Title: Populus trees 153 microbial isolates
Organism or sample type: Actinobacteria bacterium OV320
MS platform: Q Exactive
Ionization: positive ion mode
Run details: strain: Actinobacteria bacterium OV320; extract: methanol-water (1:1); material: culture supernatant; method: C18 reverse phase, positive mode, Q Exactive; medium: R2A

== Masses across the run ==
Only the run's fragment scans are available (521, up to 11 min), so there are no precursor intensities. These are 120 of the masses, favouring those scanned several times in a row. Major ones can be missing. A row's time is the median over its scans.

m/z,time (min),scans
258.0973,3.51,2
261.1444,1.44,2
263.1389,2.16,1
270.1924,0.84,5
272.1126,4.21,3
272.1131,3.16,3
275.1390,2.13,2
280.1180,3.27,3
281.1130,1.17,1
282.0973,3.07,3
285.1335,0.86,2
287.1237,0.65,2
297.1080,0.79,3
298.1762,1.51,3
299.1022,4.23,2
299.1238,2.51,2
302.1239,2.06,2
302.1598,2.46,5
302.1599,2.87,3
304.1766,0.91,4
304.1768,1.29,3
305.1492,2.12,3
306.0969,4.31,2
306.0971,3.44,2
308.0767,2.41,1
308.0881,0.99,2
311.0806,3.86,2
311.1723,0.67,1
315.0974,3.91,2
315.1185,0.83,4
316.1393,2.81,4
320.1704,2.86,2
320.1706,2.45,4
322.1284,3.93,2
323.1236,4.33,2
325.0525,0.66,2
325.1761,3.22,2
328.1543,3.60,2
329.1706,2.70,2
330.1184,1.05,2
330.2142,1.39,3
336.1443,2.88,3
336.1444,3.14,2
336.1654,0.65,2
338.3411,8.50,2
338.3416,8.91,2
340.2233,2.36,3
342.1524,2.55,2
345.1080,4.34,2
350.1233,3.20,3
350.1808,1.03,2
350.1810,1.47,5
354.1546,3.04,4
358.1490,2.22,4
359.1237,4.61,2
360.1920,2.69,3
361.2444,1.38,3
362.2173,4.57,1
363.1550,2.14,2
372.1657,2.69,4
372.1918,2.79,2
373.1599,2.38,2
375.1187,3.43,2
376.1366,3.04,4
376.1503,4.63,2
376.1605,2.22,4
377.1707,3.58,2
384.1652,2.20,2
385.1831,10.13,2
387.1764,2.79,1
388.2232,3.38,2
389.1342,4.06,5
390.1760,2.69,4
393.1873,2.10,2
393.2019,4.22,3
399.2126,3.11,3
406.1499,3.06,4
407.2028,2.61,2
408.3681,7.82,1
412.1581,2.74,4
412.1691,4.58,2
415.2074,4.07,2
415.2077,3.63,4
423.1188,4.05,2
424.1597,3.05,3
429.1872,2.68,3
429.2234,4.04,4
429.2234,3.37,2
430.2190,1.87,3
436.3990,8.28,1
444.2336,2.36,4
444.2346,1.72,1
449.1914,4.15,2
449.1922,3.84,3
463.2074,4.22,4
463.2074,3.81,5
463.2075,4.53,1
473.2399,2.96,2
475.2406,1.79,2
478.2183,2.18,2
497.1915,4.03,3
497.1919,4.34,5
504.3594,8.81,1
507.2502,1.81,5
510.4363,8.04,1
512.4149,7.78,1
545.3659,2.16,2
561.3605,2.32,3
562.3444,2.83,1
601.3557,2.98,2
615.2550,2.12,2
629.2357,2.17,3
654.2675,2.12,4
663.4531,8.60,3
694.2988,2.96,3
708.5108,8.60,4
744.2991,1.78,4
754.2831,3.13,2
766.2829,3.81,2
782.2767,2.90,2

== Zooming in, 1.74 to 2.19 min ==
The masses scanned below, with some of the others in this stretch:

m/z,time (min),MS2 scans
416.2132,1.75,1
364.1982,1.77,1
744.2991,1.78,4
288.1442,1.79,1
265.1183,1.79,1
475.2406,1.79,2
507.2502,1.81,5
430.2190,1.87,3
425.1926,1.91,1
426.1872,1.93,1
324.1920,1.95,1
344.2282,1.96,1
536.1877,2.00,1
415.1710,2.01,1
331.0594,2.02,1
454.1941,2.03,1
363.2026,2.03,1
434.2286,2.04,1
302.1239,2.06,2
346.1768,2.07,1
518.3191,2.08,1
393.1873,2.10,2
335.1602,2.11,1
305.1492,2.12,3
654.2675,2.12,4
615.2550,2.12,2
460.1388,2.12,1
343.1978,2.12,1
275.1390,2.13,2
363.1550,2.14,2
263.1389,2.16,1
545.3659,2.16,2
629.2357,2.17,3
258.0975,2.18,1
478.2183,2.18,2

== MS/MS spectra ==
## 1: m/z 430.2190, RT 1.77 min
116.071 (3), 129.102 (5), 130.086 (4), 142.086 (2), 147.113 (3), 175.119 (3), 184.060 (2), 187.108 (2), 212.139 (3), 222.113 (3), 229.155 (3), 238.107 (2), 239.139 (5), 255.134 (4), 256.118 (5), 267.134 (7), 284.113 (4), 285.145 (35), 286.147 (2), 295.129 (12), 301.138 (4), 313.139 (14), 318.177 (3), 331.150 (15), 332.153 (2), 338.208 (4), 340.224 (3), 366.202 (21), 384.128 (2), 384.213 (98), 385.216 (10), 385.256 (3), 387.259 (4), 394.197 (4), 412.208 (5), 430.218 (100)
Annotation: C19H32N3O8+; most likely C19H31N3O8 as [M+H]+. No structure assigned. Confidence 0.97.
Peaks:
  m/z 430.218 C19H32N3O8+ precursor
  m/z 412.208 C19H30N3O7+ (loss of H2O)
  m/z 394.197 C19H28N3O6+ (loss of 2 H2O)
  m/z 384.213 C18H30N3O6+ (loss of CH2O2)
  m/z 366.202 C18H28N3O5+ (loss of CH2O2 + H2O)
  m/z 338.208 C17H28N3O4+ (loss of C2H4O4)
  m/z 331.150 C14H23N2O7+ (loss of C5H9NO)
  m/z 313.139 C14H21N2O6+
  m/z 295.129 C14H19N2O5+
  m/z 285.145 C13H21N2O5+
  m/z 284.113 C13H18NO6+
  m/z 267.134 C13H19N2O4+
  m/z 256.118 C12H18NO5+
  m/z 239.139 C12H19N2O3+
  m/z 130.086 C6H12NO2+
  m/z 129.102 C6H13N2O+

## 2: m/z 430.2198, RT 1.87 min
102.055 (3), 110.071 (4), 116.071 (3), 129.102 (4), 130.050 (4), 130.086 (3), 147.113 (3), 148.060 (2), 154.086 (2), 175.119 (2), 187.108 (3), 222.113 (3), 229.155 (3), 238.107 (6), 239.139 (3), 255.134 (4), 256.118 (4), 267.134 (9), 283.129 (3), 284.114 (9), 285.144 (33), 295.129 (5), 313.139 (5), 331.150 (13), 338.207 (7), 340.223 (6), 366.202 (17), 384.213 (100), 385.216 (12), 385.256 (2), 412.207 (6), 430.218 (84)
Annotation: C19H32N3O8+; most likely C19H31N3O8 as [M+H]+. No structure assigned. Confidence 0.98.
Peaks:
  m/z 430.218 C19H32N3O8+ precursor
  m/z 412.207 C19H30N3O7+ (loss of H2O)
  m/z 384.213 C18H30N3O6+ (loss of CH2O2)
  m/z 366.202 C18H28N3O5+ (loss of CH2O2 + H2O)
  m/z 340.223 C17H30N3O4+ (loss of C2H2O4)
  m/z 338.207 C17H28N3O4+ (loss of C2H4O4)
  m/z 331.150 C14H23N2O7+ (loss of C5H9NO)
  m/z 313.139 C14H21N2O6+
  m/z 295.129 C14H19N2O5+
  m/z 285.144 C13H21N2O5+
  m/z 284.114 C13H18NO6+
  m/z 267.134 C13H19N2O4+
  m/z 256.118 C12H18NO5+
  m/z 238.107 C12H16NO4+
  m/z 130.050 C5H8NO3+
  m/z 129.102 C6H13N2O+
  m/z 110.071 C5H8N3+

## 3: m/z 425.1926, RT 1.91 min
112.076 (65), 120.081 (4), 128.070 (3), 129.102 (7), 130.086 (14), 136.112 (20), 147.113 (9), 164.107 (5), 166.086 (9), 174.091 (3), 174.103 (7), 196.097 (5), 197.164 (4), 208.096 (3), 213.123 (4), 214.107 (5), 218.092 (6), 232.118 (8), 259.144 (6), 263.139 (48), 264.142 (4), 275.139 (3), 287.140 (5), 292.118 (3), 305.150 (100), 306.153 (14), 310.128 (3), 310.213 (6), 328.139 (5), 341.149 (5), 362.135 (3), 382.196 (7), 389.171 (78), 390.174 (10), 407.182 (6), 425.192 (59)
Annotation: C20H29N2O8+; most likely C20H28N2O8 as [M+H]+. No structure assigned. Confidence 0.97.
Peaks:
  m/z 425.192 C20H29N2O8+ precursor
  m/z 407.182 C20H27N2O7+ (loss of H2O)
  m/z 389.171 C20H25N2O6+ (loss of 2 H2O)
  m/z 341.149 C19H21N2O4+
  m/z 328.139 C15H22NO7+ (loss of C5H7NO)
  m/z 305.150 C16H21N2O4+
  m/z 287.140 C16H19N2O3+
  m/z 263.139 C14H19N2O3+
  m/z 259.144 C15H19N2O2+
  m/z 232.118 C10H18NO5+
  m/z 214.107 C10H16NO4+
  m/z 197.164 C11H21N2O+
  m/z 196.097 C10H14NO3+
  m/z 166.086 C9H12NO2+
  m/z 164.107 C10H14NO+
  m/z 147.113 C6H15N2O2+
  m/z 136.112 C9H14N+
  m/z 130.086 C6H12NO2+
  m/z 129.102 C6H13N2O+
  m/z 120.081 C8H10N+
  m/z 112.076 C6H10NO+

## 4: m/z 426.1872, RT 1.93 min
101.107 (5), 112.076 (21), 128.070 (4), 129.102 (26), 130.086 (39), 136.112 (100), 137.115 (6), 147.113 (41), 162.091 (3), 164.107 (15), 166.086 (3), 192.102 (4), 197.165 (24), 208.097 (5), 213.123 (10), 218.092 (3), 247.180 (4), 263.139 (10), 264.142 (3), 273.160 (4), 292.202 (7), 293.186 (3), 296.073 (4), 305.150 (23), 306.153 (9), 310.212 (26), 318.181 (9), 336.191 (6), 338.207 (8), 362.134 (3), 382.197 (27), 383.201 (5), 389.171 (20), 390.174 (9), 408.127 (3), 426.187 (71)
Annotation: Candidate ion formulas, none certain: C19H28N3O8+ 0.87. The first would be C19H27N3O8 as [M+H]+. Assuming C19H28N3O8+: fragments: 382.197 C18H28N3O6+, 338.207 C17H28N3O4+, 336.191 C17H26N3O4+, 318.181 C17H24N3O3+, 310.212 C16H28N3O3+, 305.150 C16H21N2O4+, 292.202 C16H26N3O2+, 273.160 C16H21N2O2+, 263.139 C14H19N2O3+, 213.123 C10H17N2O3+, 208.097 C11H14NO3+, 197.165 C11H21N2O+, 164.107 C10H14NO+, 147.113 C6H15N2O2+, 136.112 C9H14N+, 130.086 C6H12NO2+, 129.102 C6H13N2O+, 128.070 C6H10NO2+, 112.076 C6H10NO+, 101.107 C5H13N2+. Neutral losses: CO2 to 382.197.

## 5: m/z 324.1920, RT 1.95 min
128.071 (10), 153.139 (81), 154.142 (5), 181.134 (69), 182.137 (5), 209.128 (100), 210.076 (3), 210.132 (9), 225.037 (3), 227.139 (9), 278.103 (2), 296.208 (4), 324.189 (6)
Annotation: C16H26N3O4+; most likely C16H25N3O4 as [M+H]+. No structure assigned. Confidence 0.98.
Peaks:
  m/z 324.189 C16H26N3O4+ precursor
  m/z 227.139 C11H19N2O3+ (loss of C5H7NO)
  m/z 209.128 C11H17N2O2+
  m/z 181.134 C10H17N2O+
  m/z 153.139 C9H17N2+
  m/z 128.071 C6H10NO2+

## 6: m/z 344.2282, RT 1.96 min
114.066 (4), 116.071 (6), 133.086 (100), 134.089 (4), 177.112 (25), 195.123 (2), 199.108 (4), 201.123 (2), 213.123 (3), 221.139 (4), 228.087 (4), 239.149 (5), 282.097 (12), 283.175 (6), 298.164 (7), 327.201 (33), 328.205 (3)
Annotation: Likely heptaethylene glycol, OCCOCCOCCOCCOCCOCCOCCO (C14H30O8, [M+NH4]+). Confidence 0.79.
Ranked candidates for C14H30O8 [M+NH4]+:
  heptaethylene glycol, OCCOCCOCCOCCOCCOCCOCCO 79%
  none of these 21%
Peaks:
  m/z 327.201 C14H31O8+ (loss of NH3)
  m/z 283.175 C12H27O7+ (piece *OCCOCCOCCOCCOCCOCCO)
  m/z 239.149 C10H23O6+ (piece *OCCOCCOCCOCCOCCO)
  m/z 177.112 C8H17O4+ (piece *CCOCCOCCOCCO)
  m/z 133.086 C6H13O3+ (piece *CCOCCOCCO)

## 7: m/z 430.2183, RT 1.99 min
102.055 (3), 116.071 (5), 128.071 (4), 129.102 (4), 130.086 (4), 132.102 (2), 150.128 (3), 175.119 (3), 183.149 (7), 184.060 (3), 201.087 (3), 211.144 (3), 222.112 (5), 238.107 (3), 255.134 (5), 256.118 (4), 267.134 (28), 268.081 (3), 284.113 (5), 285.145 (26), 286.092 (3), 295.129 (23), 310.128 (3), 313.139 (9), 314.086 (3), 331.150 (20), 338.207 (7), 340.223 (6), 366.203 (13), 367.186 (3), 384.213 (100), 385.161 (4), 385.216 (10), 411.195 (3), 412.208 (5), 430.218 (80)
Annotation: C19H32N3O8+; most likely C19H31N3O8 as [M+H]+. No structure assigned. Confidence 0.96.
Peaks:
  m/z 430.218 C19H32N3O8+ precursor
  m/z 412.208 C19H30N3O7+ (loss of H2O)
  m/z 384.213 C18H30N3O6+ (loss of CH2O2)
  m/z 366.203 C18H28N3O5+ (loss of CH2O2 + H2O)
  m/z 340.223 C17H30N3O4+ (loss of C2H2O4)
  m/z 338.207 C17H28N3O4+ (loss of C2H4O4)
  m/z 331.150 C14H23N2O7+ (loss of C5H9NO)
  m/z 313.139 C14H21N2O6+
  m/z 295.129 C14H19N2O5+
  m/z 285.145 C13H21N2O5+
  m/z 284.113 C13H18NO6+
  m/z 267.134 C13H19N2O4+
  m/z 256.118 C12H18NO5+
  m/z 255.134 C12H19N2O4+
  m/z 222.112 C12H16NO3+
  m/z 183.149 C10H19N2O+
  m/z 129.102 C6H13N2O+
  m/z 116.071 C5H10NO2+

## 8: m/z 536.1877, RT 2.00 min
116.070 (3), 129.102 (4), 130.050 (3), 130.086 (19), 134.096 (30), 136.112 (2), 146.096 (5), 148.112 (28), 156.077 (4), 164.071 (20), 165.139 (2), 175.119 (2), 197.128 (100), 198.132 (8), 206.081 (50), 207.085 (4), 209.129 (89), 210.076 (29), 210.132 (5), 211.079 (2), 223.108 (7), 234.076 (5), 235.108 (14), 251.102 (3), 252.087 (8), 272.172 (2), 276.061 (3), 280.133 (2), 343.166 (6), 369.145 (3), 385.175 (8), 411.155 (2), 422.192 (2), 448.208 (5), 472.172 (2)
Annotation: Candidate ion formulas, none certain: C24H30N3O11+ 0.21. Low-mass fragments fit 148.112 C10H14N+, 134.096 C9H12N+, 130.086 C6H12NO2+.

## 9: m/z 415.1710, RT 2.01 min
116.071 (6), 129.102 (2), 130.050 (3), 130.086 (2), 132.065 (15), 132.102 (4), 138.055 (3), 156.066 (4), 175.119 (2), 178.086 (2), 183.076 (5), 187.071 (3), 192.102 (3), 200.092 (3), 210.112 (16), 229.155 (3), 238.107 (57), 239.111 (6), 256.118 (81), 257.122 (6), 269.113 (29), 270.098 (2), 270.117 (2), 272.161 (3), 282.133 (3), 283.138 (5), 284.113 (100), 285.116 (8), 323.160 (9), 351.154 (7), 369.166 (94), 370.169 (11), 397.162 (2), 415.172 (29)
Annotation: Ion formula probably C18H27N2O9+. Confidence 0.51.
Peaks:
  m/z 415.172 C18H27N2O9+ precursor
  m/z 369.166 C17H25N2O7+ (loss of CH2O2)
  m/z 351.154 C17H23N2O6+ (loss of CH2O2 + H2O)
  m/z 323.160 C16H23N2O5+ (loss of C2H4O4)
  m/z 284.113 C13H18NO6+
  m/z 283.138 C11H23O8+
  m/z 269.113 C12H17N2O5+
  m/z 256.118 C12H18NO5+
  m/z 238.107 C12H16NO4+
  m/z 210.112 C11H16NO3+
  m/z 183.076 C8H11N2O3+
  m/z 156.066 C7H10NO3+
  m/z 132.065 C5H10NO3+
  m/z 116.071 C5H10NO2+

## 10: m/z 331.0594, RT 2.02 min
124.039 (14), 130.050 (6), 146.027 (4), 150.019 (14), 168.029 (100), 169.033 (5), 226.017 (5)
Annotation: Formula only (level 4): C12H14N2O7S, [M+H]+.
Peaks:
  m/z 226.017 C9H8NO4S+
  m/z 168.029 C7H6NO4+
  m/z 150.019 C7H4NO3+
  m/z 146.027 C5H8NO2S+
  m/z 130.050 C5H8NO3+
  m/z 124.039 C6H6NO2+

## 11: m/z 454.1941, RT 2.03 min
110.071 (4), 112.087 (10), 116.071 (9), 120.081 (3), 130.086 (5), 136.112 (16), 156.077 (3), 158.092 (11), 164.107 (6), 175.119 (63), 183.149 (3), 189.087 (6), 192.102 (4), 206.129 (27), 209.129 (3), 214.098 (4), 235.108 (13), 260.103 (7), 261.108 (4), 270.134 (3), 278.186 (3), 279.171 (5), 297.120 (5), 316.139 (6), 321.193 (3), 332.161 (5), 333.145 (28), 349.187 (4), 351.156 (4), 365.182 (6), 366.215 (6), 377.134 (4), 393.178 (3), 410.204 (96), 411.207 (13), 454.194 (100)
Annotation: Neutral losses: CO2 to 410.204. Low-mass fragments fit 164.107 C10H14NO+, 158.092 C6H12N3O2+, 136.112 C9H14N+, 130.086 C6H12NO2+, 116.071 C5H10NO2+, 112.087 C5H10N3+.

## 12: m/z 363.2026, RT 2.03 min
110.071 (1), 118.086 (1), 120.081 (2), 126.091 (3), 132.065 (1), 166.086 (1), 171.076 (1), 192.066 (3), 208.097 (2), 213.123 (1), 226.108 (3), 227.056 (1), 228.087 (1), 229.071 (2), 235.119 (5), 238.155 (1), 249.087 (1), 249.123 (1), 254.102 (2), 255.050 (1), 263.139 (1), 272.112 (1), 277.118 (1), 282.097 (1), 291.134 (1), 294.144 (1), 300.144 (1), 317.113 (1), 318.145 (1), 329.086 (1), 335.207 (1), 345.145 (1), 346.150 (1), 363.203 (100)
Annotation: Ion formula probably C18H27N4O4+. This scan alone may not settle the call. Confidence 0.72.
Peaks:
  m/z 363.203 C18H27N4O4+ precursor
  m/z 335.207 C17H27N4O3+ (loss of CO)
  m/z 318.145 C16H20N3O4+ (loss of C2H7N)
  m/z 294.144 C14H20N3O4+ (loss of C4H7N)
  m/z 291.134 C15H19N2O4+ (loss of C3H8N2)
  m/z 277.118 C14H17N2O4+ (loss of C4H10N2)
  m/z 263.139 C14H19N2O3+
  m/z 249.123 C13H17N2O3+
  m/z 249.087 C12H13N2O4+
  m/z 238.155 C12H20N3O2+
  m/z 235.119 C11H15N4O2+
  m/z 226.108 C11H16NO4+
  m/z 213.123 C10H17N2O3+
  m/z 208.097 C11H14NO3+
  m/z 192.066 C10H10NO3+
  m/z 171.076 C7H11N2O3+
  m/z 166.086 C9H12NO2+
  m/z 132.065 C5H10NO3+
  m/z 126.091 C7H12NO+
  m/z 120.081 C8H10N+
  m/z 118.086 C5H12NO2+
  m/z 110.071 C5H8N3+

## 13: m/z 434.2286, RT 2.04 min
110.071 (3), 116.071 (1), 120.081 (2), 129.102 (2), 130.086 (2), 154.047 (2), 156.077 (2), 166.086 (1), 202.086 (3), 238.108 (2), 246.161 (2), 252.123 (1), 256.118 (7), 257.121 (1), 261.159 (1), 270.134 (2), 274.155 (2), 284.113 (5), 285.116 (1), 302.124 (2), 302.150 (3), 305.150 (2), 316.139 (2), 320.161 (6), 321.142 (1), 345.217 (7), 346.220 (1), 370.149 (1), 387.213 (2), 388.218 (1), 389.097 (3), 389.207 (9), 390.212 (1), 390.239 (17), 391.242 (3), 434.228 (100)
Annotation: Candidate ion formulas, none certain: C22H32N3O6+ 0.53. The first would be C22H31N3O6 as [M+H]+. Assuming C22H32N3O6+: peaks explained: 390.239 C21H32N3O4+, 389.207 C21H29N2O5+, 345.217 C20H29N2O3+, 320.161 C16H22N3O4+, 305.150 C16H21N2O4+, 302.150 C16H20N3O3+, 284.113 C13H18NO6+, 274.155 C15H20N3O2+, 270.134 C13H20NO5+, 261.159 C15H21N2O2+, 256.118 C12H18NO5+, 252.123 C13H18NO4+, 246.161 C14H20N3O+, 238.108 C12H16NO4+, 202.086 C12H12NO2+, 166.086 C9H12NO2+, 156.077 C6H10N3O2+, 130.086 C6H12NO2+, 129.102 C6H13N2O+, 120.081 C8H10N+, 116.071 C5H10NO2+, 110.071 C5H8N3+. Neutral losses: CO2 to 390.239, CH3NO to 389.207.

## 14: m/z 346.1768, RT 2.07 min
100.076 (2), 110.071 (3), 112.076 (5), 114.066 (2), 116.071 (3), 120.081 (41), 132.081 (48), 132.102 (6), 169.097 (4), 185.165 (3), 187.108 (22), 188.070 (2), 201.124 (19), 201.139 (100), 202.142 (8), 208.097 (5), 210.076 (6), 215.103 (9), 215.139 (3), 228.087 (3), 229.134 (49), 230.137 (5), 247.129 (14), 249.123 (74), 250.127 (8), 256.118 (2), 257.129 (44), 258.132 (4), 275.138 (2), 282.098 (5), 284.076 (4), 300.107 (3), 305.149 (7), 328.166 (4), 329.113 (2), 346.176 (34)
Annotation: Candidate ion formulas, none certain: C18H24N3O4+ 0.89. The first would be C18H23N3O4 as [M+H]+. Assuming C18H24N3O4+: peaks explained: 328.166 C18H22N3O3+, 305.149 C16H21N2O4+, 257.129 C15H17N2O2+, 249.123 C13H17N2O3+, 229.134 C14H17N2O+, 215.103 C9H15N2O4+, 210.076 C10H12NO4+, 208.097 C11H14NO3+, 201.139 C13H17N2+, 201.124 C9H17N2O3+, 187.108 C8H15N2O3+, 169.097 C8H13N2O2+, 132.102 C6H14NO2+, 132.081 C9H10N+, 120.081 C8H10N+, 112.076 C6H10NO+.

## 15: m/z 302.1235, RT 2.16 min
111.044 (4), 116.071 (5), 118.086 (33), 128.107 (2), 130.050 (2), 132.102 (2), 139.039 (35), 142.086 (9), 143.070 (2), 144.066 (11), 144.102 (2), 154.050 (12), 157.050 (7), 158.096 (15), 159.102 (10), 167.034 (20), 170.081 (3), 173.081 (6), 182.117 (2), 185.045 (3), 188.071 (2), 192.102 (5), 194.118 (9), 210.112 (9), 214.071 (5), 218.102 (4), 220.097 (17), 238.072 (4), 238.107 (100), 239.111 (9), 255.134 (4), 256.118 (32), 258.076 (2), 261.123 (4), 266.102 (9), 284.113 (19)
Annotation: C13H20NO7+; most likely C13H19NO7 as [M+H]+. No structure assigned. Confidence 0.98.
Peaks:
  m/z 284.113 C13H18NO6+ (loss of H2O)
  m/z 266.102 C13H16NO5+ (loss of 2 H2O)
  m/z 256.118 C12H18NO5+ (loss of CH2O2)
  m/z 238.107 C12H16NO4+ (loss of CH2O2 + H2O)
  m/z 220.097 C12H14NO3+
  m/z 218.102 C9H16NO5+ (loss of C4H4O2)
  m/z 214.071 C9H12NO5+ (loss of C4H8O2)
  m/z 210.112 C11H16NO3+ (loss of C2H4O4)
  m/z 194.118 C11H16NO2+
  m/z 192.102 C11H14NO2+
  m/z 173.081 C8H13O4+
  m/z 167.034 C8H7O4+
  m/z 159.102 C8H15O3+
  m/z 158.096 C11H12N+
  m/z 157.050 C7H9O4+
  m/z 154.050 C7H8NO3+
  m/z 144.066 C6H10NO3+
  m/z 142.086 C7H12NO2+
  m/z 139.039 C7H7O3+
  m/z 118.086 C5H12NO2+
  m/z 116.071 C5H10NO2+
  m/z 111.044 C6H7O2+

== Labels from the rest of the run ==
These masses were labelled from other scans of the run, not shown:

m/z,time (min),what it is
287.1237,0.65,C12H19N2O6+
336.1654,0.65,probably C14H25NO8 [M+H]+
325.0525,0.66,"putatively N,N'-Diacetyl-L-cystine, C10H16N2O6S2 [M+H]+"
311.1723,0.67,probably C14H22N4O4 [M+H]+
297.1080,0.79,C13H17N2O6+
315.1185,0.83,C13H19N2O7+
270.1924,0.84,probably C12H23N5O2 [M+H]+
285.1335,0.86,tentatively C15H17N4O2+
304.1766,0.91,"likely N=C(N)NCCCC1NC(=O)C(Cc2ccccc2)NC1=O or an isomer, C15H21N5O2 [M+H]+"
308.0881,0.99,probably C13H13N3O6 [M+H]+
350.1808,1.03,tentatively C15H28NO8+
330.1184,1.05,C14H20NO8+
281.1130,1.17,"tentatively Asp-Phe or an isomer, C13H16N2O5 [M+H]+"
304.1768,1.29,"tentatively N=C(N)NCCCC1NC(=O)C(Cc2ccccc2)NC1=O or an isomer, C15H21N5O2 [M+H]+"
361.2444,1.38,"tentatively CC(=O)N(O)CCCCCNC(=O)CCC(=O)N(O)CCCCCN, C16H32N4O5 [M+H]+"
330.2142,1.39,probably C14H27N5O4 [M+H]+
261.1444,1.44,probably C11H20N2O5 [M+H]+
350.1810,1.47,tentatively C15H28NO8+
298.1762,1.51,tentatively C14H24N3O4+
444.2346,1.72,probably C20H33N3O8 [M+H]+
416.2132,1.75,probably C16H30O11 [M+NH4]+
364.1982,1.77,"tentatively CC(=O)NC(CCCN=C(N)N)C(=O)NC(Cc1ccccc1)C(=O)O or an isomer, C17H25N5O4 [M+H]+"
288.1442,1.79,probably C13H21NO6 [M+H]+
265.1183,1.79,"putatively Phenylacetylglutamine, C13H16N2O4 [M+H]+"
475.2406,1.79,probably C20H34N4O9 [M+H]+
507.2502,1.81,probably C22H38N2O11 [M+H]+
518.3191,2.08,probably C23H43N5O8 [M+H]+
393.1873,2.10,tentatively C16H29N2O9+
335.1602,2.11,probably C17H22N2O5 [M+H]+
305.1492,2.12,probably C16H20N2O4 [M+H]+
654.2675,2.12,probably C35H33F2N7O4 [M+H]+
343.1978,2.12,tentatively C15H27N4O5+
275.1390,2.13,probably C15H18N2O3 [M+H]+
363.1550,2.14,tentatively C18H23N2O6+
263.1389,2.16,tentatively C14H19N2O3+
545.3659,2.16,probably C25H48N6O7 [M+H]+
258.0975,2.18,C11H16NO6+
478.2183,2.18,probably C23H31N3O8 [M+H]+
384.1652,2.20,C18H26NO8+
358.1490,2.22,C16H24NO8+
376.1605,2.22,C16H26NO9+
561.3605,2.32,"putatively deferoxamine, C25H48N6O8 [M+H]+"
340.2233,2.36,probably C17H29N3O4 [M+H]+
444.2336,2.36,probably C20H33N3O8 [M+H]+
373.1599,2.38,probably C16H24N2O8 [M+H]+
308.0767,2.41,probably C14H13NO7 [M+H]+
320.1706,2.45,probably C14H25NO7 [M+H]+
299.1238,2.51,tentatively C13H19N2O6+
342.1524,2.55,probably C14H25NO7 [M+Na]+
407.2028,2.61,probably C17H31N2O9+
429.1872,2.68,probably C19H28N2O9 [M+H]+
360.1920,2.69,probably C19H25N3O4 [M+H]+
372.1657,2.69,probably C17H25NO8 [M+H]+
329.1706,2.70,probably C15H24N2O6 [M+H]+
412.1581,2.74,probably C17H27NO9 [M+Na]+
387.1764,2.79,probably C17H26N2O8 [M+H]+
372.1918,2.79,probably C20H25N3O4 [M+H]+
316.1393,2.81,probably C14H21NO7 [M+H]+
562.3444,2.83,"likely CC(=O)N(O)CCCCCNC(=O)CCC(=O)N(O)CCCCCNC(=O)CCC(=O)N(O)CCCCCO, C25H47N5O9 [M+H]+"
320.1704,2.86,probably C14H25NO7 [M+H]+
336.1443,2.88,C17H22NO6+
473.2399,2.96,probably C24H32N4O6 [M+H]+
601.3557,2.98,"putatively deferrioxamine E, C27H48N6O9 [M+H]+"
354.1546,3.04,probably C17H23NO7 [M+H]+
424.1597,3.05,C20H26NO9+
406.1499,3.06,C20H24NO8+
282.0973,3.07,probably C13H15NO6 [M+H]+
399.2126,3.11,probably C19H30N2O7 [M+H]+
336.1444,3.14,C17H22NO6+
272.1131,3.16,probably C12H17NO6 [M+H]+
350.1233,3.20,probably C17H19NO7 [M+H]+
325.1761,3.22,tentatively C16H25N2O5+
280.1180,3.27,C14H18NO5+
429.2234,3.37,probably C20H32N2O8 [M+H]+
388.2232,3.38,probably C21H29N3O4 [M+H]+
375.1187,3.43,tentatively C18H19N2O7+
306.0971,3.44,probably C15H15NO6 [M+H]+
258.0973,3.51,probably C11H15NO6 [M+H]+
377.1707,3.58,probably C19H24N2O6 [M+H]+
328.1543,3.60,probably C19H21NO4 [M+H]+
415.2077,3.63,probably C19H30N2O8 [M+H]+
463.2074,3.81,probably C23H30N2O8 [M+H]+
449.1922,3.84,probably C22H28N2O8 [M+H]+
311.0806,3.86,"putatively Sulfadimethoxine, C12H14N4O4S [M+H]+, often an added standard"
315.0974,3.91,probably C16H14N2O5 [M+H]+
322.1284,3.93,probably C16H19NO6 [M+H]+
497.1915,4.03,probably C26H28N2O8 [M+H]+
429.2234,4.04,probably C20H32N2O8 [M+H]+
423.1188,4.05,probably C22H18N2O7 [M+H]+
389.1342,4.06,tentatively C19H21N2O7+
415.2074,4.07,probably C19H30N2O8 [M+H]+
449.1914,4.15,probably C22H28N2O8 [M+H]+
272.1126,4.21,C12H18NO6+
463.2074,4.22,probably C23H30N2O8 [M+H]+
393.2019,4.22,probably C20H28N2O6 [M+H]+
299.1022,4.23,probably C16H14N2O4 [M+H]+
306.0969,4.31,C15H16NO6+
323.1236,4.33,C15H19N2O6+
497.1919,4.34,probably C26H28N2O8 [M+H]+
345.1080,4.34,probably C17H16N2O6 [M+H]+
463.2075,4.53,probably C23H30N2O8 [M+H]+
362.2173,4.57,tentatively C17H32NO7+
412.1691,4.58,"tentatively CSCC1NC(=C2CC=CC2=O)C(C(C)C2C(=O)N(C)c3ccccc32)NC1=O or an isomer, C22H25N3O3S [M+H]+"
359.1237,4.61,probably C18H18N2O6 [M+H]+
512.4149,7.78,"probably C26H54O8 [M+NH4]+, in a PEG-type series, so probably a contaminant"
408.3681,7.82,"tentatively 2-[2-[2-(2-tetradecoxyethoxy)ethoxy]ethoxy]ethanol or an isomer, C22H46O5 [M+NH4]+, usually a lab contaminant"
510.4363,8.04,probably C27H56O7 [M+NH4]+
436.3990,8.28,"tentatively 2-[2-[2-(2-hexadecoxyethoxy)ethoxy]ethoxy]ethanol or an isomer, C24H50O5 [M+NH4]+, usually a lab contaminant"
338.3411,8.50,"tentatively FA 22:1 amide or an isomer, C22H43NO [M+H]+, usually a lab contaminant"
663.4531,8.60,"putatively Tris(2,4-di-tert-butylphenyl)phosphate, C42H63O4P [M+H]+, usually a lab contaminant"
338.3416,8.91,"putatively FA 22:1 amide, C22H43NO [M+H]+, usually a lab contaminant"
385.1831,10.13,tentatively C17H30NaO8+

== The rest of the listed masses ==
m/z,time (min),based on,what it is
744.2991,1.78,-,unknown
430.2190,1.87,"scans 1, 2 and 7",probably C19H31N3O8 [M+H]+
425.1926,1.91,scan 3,probably C20H28N2O8 [M+H]+
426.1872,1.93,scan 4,unknown
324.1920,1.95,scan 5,probably C16H25N3O4 [M+H]+
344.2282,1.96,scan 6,"likely heptaethylene glycol, C14H30O8 [M+NH4]+, usually a lab contaminant"
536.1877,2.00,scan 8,unknown
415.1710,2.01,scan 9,tentatively C18H27N2O9+
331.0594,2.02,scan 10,probably C12H14N2O7S [M+H]+
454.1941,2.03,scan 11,unknown
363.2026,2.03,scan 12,tentatively C18H27N4O4+
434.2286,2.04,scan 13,unknown
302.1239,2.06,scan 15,probably C13H19NO7 [M+H]+
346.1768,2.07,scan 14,unknown
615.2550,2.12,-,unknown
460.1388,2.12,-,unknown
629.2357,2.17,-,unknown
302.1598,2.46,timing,probably [M+H-H2O]+ of the molecule that gives 320.1706 (C14H25NO7)
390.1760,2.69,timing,probably [M+H]+ of the molecule that gives 412.1581 (C17H27NO9)
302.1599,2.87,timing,probably [M+H-H2O]+ of the molecule that gives 320.1704 (C14H25NO7)
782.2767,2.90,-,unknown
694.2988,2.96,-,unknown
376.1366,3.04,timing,probably [M+Na]+ of the molecule that gives 354.1546 (C17H23NO7)
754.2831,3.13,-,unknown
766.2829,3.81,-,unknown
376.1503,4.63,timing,probably [M+NH4]+ of the molecule that gives 359.1237 (C18H18N2O6)
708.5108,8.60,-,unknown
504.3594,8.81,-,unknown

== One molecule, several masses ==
- At 2.45 min, 2 masses probably come from one molecule, C14H25NO7: 320.1706 [M+H]+ and 302.1598 [M+H-H2O]+.
- At 2.74 min, 2 masses probably come from one molecule, C17H27NO9: 412.1581 [M+Na]+ and 390.1760 [M+H]+.
- At 2.86 min, 2 masses probably come from one molecule, C14H25NO7: 320.1704 [M+H]+ and 302.1599 [M+H-H2O]+.
- At 3.04 min, 2 masses probably come from one molecule, C17H23NO7: 354.1546 [M+H]+ and 376.1366 [M+Na]+.
- At 4.61 min, 2 masses probably come from one molecule, C18H18N2O6: 359.1237 [M+H]+ and 376.1503 [M+NH4]+.